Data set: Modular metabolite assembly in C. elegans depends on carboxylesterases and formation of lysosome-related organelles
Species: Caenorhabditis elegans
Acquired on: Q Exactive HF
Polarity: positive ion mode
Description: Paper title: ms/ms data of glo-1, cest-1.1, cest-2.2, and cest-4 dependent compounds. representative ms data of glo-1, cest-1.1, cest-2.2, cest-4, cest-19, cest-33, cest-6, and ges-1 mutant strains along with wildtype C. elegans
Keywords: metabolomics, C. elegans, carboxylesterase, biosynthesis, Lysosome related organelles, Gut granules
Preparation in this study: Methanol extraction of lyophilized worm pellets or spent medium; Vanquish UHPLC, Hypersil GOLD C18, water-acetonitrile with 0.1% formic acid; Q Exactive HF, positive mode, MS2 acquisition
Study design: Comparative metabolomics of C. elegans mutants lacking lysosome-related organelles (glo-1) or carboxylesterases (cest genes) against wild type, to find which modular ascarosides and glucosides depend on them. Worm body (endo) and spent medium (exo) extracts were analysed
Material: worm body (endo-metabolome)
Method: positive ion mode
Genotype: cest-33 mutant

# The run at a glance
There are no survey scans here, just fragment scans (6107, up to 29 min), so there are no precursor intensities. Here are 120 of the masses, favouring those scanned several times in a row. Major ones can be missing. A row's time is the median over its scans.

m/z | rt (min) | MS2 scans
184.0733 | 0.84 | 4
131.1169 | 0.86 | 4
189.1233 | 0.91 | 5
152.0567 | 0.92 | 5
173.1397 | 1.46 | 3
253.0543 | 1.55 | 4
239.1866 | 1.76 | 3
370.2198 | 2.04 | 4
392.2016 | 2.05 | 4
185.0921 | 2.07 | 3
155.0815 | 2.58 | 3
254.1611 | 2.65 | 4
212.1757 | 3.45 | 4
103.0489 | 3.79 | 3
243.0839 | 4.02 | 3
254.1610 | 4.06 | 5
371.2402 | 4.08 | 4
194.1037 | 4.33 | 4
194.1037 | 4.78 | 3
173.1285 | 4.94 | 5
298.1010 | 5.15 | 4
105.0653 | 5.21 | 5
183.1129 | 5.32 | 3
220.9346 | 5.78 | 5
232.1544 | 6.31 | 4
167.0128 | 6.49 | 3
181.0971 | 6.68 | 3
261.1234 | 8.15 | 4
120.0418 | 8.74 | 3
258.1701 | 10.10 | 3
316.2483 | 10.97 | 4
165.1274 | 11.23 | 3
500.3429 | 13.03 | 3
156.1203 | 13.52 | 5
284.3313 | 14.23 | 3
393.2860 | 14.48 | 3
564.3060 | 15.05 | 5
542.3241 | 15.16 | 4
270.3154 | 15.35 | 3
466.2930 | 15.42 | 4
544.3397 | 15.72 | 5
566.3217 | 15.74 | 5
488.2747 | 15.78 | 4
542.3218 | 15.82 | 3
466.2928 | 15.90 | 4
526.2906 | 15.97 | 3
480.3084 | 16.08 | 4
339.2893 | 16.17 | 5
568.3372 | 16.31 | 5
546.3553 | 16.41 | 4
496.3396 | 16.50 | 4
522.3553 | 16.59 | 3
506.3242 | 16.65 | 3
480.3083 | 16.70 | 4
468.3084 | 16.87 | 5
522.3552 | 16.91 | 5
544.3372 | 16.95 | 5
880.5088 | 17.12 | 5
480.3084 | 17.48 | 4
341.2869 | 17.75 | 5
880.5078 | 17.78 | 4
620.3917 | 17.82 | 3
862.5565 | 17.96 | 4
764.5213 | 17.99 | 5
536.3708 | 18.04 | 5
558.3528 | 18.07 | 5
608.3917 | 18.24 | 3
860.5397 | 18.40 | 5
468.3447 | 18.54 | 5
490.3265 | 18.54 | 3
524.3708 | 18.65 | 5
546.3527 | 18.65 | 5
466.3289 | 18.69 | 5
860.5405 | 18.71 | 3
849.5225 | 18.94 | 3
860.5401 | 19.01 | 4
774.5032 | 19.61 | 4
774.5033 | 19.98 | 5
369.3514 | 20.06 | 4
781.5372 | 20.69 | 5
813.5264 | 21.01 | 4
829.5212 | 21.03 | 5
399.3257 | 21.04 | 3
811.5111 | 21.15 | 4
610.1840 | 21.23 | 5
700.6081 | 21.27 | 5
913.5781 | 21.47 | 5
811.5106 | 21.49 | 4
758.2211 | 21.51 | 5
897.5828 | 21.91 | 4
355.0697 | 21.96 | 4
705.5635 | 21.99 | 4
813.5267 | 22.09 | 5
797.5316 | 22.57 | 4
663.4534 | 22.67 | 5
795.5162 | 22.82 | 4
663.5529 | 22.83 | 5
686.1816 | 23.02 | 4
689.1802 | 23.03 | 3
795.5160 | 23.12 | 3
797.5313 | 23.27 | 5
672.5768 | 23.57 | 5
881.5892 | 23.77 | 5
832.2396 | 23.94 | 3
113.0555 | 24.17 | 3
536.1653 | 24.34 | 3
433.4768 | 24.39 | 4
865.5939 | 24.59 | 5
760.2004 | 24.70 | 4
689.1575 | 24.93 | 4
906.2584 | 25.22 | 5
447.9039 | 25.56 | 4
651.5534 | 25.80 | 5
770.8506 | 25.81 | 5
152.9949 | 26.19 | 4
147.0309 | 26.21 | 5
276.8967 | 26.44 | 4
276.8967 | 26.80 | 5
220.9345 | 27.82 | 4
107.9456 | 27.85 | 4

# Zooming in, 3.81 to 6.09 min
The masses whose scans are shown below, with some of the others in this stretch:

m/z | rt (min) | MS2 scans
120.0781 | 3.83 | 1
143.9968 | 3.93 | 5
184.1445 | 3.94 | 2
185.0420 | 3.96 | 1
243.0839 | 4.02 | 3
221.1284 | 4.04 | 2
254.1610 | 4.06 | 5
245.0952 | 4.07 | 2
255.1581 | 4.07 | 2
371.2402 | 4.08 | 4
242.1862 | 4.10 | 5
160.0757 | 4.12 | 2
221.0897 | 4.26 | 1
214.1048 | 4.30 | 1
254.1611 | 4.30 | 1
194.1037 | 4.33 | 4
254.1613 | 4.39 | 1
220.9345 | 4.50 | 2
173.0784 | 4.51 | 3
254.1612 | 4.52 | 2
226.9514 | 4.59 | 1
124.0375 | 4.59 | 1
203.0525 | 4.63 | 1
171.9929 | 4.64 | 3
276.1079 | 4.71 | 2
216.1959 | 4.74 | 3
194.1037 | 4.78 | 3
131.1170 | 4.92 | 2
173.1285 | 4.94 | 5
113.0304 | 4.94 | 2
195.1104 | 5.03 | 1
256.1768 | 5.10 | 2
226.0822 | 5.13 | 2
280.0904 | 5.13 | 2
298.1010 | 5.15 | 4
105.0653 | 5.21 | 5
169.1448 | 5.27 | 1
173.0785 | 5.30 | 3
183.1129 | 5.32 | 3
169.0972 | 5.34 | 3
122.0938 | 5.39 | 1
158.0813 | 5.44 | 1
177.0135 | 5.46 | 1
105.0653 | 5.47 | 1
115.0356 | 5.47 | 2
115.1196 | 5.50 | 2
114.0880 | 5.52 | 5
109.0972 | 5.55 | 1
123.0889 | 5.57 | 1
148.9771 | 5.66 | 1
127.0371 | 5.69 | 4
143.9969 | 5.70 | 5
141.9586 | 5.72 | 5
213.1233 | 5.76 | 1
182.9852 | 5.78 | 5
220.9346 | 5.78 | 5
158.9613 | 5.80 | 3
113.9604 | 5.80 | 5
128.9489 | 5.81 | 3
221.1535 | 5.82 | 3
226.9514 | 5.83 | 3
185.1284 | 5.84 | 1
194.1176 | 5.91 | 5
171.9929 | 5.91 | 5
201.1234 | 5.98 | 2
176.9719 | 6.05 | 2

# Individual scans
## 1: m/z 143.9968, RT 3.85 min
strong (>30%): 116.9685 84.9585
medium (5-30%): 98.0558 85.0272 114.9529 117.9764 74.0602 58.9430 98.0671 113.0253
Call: Reads as inorganic or metal-containing ion. A better scan would help confirm this.

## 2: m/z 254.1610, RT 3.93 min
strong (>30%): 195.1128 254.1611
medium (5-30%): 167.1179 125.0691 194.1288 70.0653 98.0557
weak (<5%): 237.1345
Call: Likely formula C11H19N5O2 ([M+H]+, ion C11H20N5O2+). Likely class: Carboxylic acids and derivatives.
Peak formulas, by exact mass:
70.0653 C4H8N+
167.1179 C9H15N2O+ (loss of C2H5N3O)
194.1288 C10H16N3O+ (loss of CH4N2O)
195.1128 C10H15N2O2+ (loss of CH5N3)
254.1611 C11H20N5O2+ (precursor)
Chance of each structure for C11H19N5O2 [M+H]+:
Verpacamide A, NC(N)=NCCCC1NC(=O)C2CCCN2C1=O, p=43%
none of these, p=57%

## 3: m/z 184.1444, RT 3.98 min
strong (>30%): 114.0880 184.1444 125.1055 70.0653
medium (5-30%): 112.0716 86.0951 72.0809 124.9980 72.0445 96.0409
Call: By mass alone: 72.0809 C4H10N+, 72.0445 C3H6NO+.

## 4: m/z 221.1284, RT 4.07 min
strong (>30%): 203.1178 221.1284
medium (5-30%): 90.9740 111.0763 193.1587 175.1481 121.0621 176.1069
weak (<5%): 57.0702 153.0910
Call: Likely formula C12H16N2O2 ([M+H]+, ion C12H17N2O2+).
Peak formulas, by exact mass:
57.0702 C4H9+
153.0910 C9H13O2+ (loss of C3H4N2)
176.1069 C11H14NO+ (loss of CH3NO)
203.1178 C12H15N2O+ (loss of H2O)
221.1284 C12H17N2O2+ (precursor)

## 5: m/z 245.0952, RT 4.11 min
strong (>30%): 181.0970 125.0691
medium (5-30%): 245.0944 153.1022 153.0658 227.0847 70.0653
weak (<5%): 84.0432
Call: Likely formula C10H16N2O3S ([M+H]+, ion C10H17N2O3S+). Likely class: Carboxylic acids and derivatives.
Peak formulas, by exact mass:
70.0653 C4H8N+
153.0658 C7H9N2O2+ (loss of C3H8OS)
153.1022 C8H13N2O+ (loss of C2H4O2S)
181.0970 C9H13N2O2+ (loss of CH4OS)
227.0847 C10H15N2O2S+ (loss of H2O)
245.0944 C10H17N2O3S+ (precursor)
Chance of each structure for C10H16N2O3S [M+H]+:
Cyclo(L-Pro-OMet), C[S+]([O-])CCC1NC(=O)C2CCCN2C1=O, p=48%
none of these, p=52%

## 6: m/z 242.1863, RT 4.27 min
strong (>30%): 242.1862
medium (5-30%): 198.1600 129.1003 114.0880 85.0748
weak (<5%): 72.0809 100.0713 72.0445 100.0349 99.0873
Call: Ion formula probably C12H24N3O2+. This ion alone may not settle the call.
Peak formulas, by exact mass:
72.0445 C3H6NO+
72.0809 C4H10N+
85.0748 C4H9N2+
198.1600 C10H20N3O+ (loss of C2H4O)
242.1862 C12H24N3O2+ (precursor)

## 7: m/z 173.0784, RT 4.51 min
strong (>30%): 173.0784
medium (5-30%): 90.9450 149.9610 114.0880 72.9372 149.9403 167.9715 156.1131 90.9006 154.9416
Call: Ion formula probably C6H14NaO4+. This spectrum alone may not be enough to confirm it.

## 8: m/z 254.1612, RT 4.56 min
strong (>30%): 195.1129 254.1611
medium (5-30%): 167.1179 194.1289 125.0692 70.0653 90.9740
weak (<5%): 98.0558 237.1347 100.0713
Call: Ion formula probably C11H20N5O2+. This spectrum alone may not be enough to confirm it.
Peak formulas, by exact mass:
70.0653 C4H8N+
167.1179 C9H15N2O+ (loss of C2H5N3O)
195.1129 C10H15N2O2+ (loss of CH5N3)
254.1611 C11H20N5O2+ (precursor)
Chance of each structure for C11H19N5O2 [M+H]+:
Verpacamide A, NC(N)=NCCCC1NC(=O)C2CCCN2C1=O, p=40%
none of these, p=60%

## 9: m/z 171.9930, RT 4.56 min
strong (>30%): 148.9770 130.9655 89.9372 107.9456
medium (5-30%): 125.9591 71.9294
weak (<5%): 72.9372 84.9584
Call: Reads as inorganic or metal-containing ion.

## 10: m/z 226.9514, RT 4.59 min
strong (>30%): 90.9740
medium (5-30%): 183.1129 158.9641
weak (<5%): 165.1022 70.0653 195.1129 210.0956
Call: Reads as salt cluster ion.

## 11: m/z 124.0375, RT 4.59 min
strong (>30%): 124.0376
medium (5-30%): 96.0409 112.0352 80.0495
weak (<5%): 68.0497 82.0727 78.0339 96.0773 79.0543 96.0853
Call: By mass alone: 80.0495 C5H6N+, 78.0339 C5H4N+.

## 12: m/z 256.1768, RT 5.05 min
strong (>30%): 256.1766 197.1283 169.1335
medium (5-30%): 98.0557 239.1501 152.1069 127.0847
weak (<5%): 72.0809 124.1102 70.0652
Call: Likely formula C11H21N5O2 ([M+H]+, ion C11H22N5O2+). Likely class: Carboxylic acids and derivatives.
Peak formulas, by exact mass:
70.0652 C4H8N+
72.0809 C4H10N+
152.1069 C9H14NO+
169.1335 C9H17N2O+ (loss of C2H5N3O)
197.1283 C10H17N2O2+ (loss of CH5N3)
239.1501 C11H19N4O2+ (loss of NH3)
256.1766 C11H22N5O2+ (precursor)
Chance of each structure for C11H21N5O2 [M+H]+:
CC(C)C1NC(=O)C(CCCNC(=N)N)NC1=O (in silico), p=20%
none of these, p=80%

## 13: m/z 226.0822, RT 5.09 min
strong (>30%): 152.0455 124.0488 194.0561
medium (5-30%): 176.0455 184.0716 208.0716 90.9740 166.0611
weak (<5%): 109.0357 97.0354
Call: Likely formula C9H11N3O4 ([M+H]+, ion C9H12N3O4+).
Peak formulas, by exact mass:
152.0455 C6H6N3O2+ (loss of C3H6O2)
166.0611 C7H8N3O2+ (loss of C2H4O2)
176.0455 C8H6N3O2+
184.0716 C7H10N3O3+ (loss of C2H2O)
194.0561 C8H8N3O3+ (loss of CH4O)
208.0716 C9H10N3O3+ (loss of H2O)

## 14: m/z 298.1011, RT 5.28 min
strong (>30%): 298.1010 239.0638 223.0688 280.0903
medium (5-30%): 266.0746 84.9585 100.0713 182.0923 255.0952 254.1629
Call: Likely formula C10H17N3O6 ([M+Na]+, ion C10H17N3NaO6+).

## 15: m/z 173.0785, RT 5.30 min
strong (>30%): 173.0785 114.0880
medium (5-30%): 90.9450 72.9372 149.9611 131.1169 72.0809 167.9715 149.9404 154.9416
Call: Ion formula probably C6H14NaO4+. This spectrum alone may not be enough to confirm it.

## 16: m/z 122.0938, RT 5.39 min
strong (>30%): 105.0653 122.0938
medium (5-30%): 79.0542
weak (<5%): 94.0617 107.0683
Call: By mass alone: 105.0653 C3H9N2O2+.

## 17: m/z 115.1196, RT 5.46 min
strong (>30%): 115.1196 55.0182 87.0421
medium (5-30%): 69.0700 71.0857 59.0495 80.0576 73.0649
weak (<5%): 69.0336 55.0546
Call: Unknown.

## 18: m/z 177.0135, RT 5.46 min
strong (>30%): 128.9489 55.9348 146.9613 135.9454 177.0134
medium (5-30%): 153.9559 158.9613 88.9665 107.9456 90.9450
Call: Reads as inorganic or metal-containing ion.

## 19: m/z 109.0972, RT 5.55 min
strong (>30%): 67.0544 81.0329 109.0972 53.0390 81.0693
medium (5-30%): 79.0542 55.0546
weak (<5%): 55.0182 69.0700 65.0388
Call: No confident match or formula.

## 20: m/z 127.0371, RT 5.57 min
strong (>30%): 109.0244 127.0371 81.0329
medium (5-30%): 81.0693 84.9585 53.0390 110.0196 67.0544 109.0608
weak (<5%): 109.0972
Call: By mass alone: 81.0329 C5H5O+.

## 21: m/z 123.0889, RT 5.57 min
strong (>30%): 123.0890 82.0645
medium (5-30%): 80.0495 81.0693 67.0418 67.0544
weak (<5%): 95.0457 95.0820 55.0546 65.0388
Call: No confident match or formula.

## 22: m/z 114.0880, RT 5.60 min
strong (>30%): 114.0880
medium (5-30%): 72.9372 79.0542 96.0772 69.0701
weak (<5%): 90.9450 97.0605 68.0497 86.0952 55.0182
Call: Precursor loses NH3 to 97.0605, H2O to 96.0772.

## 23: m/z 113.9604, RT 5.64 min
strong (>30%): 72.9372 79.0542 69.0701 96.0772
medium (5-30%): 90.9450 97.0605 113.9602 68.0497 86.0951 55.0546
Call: Not annotated.

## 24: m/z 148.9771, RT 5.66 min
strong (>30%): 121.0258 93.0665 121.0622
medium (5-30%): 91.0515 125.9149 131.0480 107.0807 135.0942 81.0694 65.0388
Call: Unassigned.

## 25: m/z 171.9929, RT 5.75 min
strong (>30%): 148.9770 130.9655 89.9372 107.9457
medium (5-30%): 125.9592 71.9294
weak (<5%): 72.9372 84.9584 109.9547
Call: Reads as inorganic or metal-containing ion.

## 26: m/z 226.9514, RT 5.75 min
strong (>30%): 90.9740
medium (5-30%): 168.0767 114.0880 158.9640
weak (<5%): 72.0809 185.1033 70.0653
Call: Reads as salt cluster ion. A better scan would help confirm this.

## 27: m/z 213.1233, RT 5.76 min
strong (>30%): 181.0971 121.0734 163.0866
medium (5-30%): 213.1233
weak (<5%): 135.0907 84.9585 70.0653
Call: Likely formula C10H16N2O3 ([M+H]+, ion C10H17N2O3+).
Peak formulas, by exact mass:
135.0907 C8H11N2+ (loss of C2H6O3)
163.0866 C9H11N2O+
181.0971 C9H13N2O2+ (loss of CH4O)
213.1233 C10H17N2O3+ (precursor)

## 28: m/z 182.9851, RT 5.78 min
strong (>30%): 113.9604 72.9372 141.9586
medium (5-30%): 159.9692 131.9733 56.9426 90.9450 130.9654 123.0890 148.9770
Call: Reads as inorganic or metal-containing ion.

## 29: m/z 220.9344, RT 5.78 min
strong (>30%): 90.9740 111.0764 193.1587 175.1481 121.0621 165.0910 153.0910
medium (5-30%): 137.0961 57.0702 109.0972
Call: Unassigned.

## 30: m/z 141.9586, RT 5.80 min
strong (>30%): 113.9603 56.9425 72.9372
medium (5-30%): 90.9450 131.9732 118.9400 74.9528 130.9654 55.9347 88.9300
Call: Reads as inorganic or metal-containing ion.

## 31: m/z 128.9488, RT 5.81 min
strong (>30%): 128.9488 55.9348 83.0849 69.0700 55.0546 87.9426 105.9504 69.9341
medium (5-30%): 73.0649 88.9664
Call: No annotation.

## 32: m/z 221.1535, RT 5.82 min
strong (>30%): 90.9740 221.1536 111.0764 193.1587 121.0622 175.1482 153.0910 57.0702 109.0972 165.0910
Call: Ion formula probably C14H21O2+. This spectrum alone may not be enough to confirm it.
Peak formulas, by exact mass:
57.0702 C4H9+
153.0910 C9H13O2+ (loss of C5H8)
165.0910 C10H13O2+ (loss of C4H8)
175.1482 C13H19+ (loss of CH2O2)
193.1587 C13H21O+ (loss of CO)
221.1536 C14H21O2+ (precursor)
Chance of each structure for C14H20O2 [M+H]+:
2,6-Di-tert-butyl-1,4-benzoquinone, CC(C)(C)C1=CC(=O)C=C(C(C)(C)C)C1=O, p=45%
3,5-Di-tert-butyl-o-benzoquinone, CC(C)(C)C1=CC(=O)C(=O)C(C(C)(C)C)=C1, p=5%
CC(C)(C)C1=CC(=O)C(C(C)(C)C)=CC1=O, p=5%
none of these, p=45%

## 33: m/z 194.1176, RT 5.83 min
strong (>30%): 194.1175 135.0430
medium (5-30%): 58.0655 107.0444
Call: Tentatively (4-carboxyphenyl)methyl-trimethylazanium, C[N+](C)(C)Cc1ccc(C(=O)O)cc1 (C11H16NO2, [M]+).
Peak formulas, by exact mass:
58.0655 C3H8N+
135.0430 C8H7O2+ (loss of C3H9N)
194.1175 C11H16NO2+ (precursor)
Chance of each structure for C11H16NO2 [M]+:
(4-carboxyphenyl)methyl-trimethylazanium, C[N+](C)(C)Cc1ccc(C(=O)O)cc1, p=58%
(3-carboxyphenyl)methyl-trimethylazanium, C[N+](C)(C)Cc1cccc(C(=O)O)c1, p=6%
none of these, p=36%

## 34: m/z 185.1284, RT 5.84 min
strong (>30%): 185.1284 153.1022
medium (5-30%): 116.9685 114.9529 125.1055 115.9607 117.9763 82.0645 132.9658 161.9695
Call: Ion formula probably C9H17N2O2+.

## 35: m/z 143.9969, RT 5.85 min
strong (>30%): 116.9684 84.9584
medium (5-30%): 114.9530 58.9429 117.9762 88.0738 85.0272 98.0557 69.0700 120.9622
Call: Reads as inorganic or metal-containing ion. A better scan would help confirm this.

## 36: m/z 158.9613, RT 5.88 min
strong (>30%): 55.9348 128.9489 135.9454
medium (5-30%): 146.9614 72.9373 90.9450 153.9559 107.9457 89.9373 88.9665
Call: Reads as salt cluster ion.

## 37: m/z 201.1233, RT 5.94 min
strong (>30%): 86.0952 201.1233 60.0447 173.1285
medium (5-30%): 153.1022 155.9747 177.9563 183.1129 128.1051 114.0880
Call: Ion formula C9H17N2O3+; adduct and structure open. A better scan would help confirm this.
Peak formulas, by exact mass:
60.0447 C2H6NO+
86.0952 C5H12N+
153.1022 C8H13N2O+ (loss of CH4O2)
173.1285 C8H17N2O2+ (loss of CO)
183.1129 C9H15N2O2+ (loss of H2O)
201.1233 C9H17N2O3+ (precursor)
Chance of each structure for C9H16N2O3 [M+H]+:
Cyclo-(Ile-Ser), CCC(C)C1NC(=O)C(CO)NC1=O, p=15%
CC(C)CC1N=C(O)C(CO)N=C1O, p=12%
none of these, p=73%

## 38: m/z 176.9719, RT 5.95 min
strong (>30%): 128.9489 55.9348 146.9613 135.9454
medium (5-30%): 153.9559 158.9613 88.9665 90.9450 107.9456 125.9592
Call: Reads as inorganic or metal-containing ion.

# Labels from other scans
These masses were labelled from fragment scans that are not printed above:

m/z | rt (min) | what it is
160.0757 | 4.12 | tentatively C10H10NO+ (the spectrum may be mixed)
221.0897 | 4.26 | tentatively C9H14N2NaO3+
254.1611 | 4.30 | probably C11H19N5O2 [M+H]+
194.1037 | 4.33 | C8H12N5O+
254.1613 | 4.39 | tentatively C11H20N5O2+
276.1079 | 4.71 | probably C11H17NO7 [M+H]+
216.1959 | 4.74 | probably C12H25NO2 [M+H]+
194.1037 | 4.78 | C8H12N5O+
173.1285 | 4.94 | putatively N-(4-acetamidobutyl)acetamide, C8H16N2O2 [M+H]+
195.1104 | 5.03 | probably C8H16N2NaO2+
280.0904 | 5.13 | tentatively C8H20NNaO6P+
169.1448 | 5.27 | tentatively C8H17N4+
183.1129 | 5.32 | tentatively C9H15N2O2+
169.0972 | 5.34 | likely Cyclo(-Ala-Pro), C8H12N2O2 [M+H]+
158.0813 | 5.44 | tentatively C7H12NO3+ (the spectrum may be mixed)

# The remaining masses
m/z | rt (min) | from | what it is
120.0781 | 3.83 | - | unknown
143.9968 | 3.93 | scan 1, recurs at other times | probably an inorganic or metal-containing ion (perhaps background, or a peak's tail)
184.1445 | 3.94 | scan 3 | unknown
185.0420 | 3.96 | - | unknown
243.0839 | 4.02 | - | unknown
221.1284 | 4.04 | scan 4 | probably C12H16N2O2 [M+H]+
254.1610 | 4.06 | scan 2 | probably C11H19N5O2 [M+H]+
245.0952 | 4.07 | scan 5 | probably C10H16N2O3S [M+H]+
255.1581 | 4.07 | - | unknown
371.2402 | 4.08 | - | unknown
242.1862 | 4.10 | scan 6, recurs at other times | tentatively C12H24N3O2+ (perhaps background, or a peak's tail)
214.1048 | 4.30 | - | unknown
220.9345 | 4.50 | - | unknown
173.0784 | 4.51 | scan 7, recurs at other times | tentatively C6H14NaO4+ (perhaps background, or a peak's tail)
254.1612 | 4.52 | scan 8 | tentatively C11H20N5O2+
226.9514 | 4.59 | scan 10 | probably a salt cluster ion
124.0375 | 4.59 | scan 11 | unknown
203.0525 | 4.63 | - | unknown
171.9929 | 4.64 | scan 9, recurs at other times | probably an inorganic or metal-containing ion (perhaps background, or a peak's tail)
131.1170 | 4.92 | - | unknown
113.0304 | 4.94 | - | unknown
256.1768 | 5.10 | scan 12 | probably C11H21N5O2 [M+H]+
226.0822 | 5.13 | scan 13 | probably C9H11N3O4 [M+H]+
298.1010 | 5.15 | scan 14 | probably C10H17N3O6 [M+Na]+
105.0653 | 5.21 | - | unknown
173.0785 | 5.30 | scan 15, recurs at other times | tentatively C6H14NaO4+ (perhaps background, or a peak's tail)
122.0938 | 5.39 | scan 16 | unknown
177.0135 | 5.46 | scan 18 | probably an inorganic or metal-containing ion
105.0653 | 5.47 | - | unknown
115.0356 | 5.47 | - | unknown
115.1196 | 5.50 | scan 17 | unknown
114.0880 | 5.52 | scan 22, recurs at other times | unknown (perhaps background, or a peak's tail)
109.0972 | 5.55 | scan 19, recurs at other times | unknown (perhaps background, or a peak's tail)
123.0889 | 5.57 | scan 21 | unknown
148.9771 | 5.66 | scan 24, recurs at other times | unknown (perhaps background, or a peak's tail)
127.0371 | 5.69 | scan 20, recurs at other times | unknown (perhaps background, or a peak's tail)
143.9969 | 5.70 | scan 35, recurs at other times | probably an inorganic or metal-containing ion (perhaps background, or a peak's tail)
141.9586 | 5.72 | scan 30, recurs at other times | probably an inorganic or metal-containing ion (perhaps background, or a peak's tail)
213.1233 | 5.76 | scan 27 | probably C10H16N2O3 [M+H]+
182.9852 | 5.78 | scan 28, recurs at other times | probably an inorganic or metal-containing ion (perhaps background, or a peak's tail)
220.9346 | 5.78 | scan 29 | unknown
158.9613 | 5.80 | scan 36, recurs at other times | probably a salt cluster ion (perhaps background, or a peak's tail)
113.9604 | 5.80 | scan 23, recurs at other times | unknown (perhaps background, or a peak's tail)
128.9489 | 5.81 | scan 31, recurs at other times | unknown (perhaps background, or a peak's tail)
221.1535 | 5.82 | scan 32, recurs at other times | tentatively C14H21O2+ (perhaps background, or a peak's tail)
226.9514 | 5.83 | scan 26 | probably a salt cluster ion
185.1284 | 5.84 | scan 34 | tentatively C9H17N2O2+
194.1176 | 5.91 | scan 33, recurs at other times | tentatively (4-carboxyphenyl)methyl-trimethylazanium, C11H16NO2 [M]+, usually a lab contaminant (perhaps background, or a peak's tail)
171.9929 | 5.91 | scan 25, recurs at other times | probably an inorganic or metal-containing ion (perhaps background, or a peak's tail)
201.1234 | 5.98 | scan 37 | probably C9H17N2O3+
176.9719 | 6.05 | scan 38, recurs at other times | probably an inorganic or metal-containing ion (perhaps background, or a peak's tail)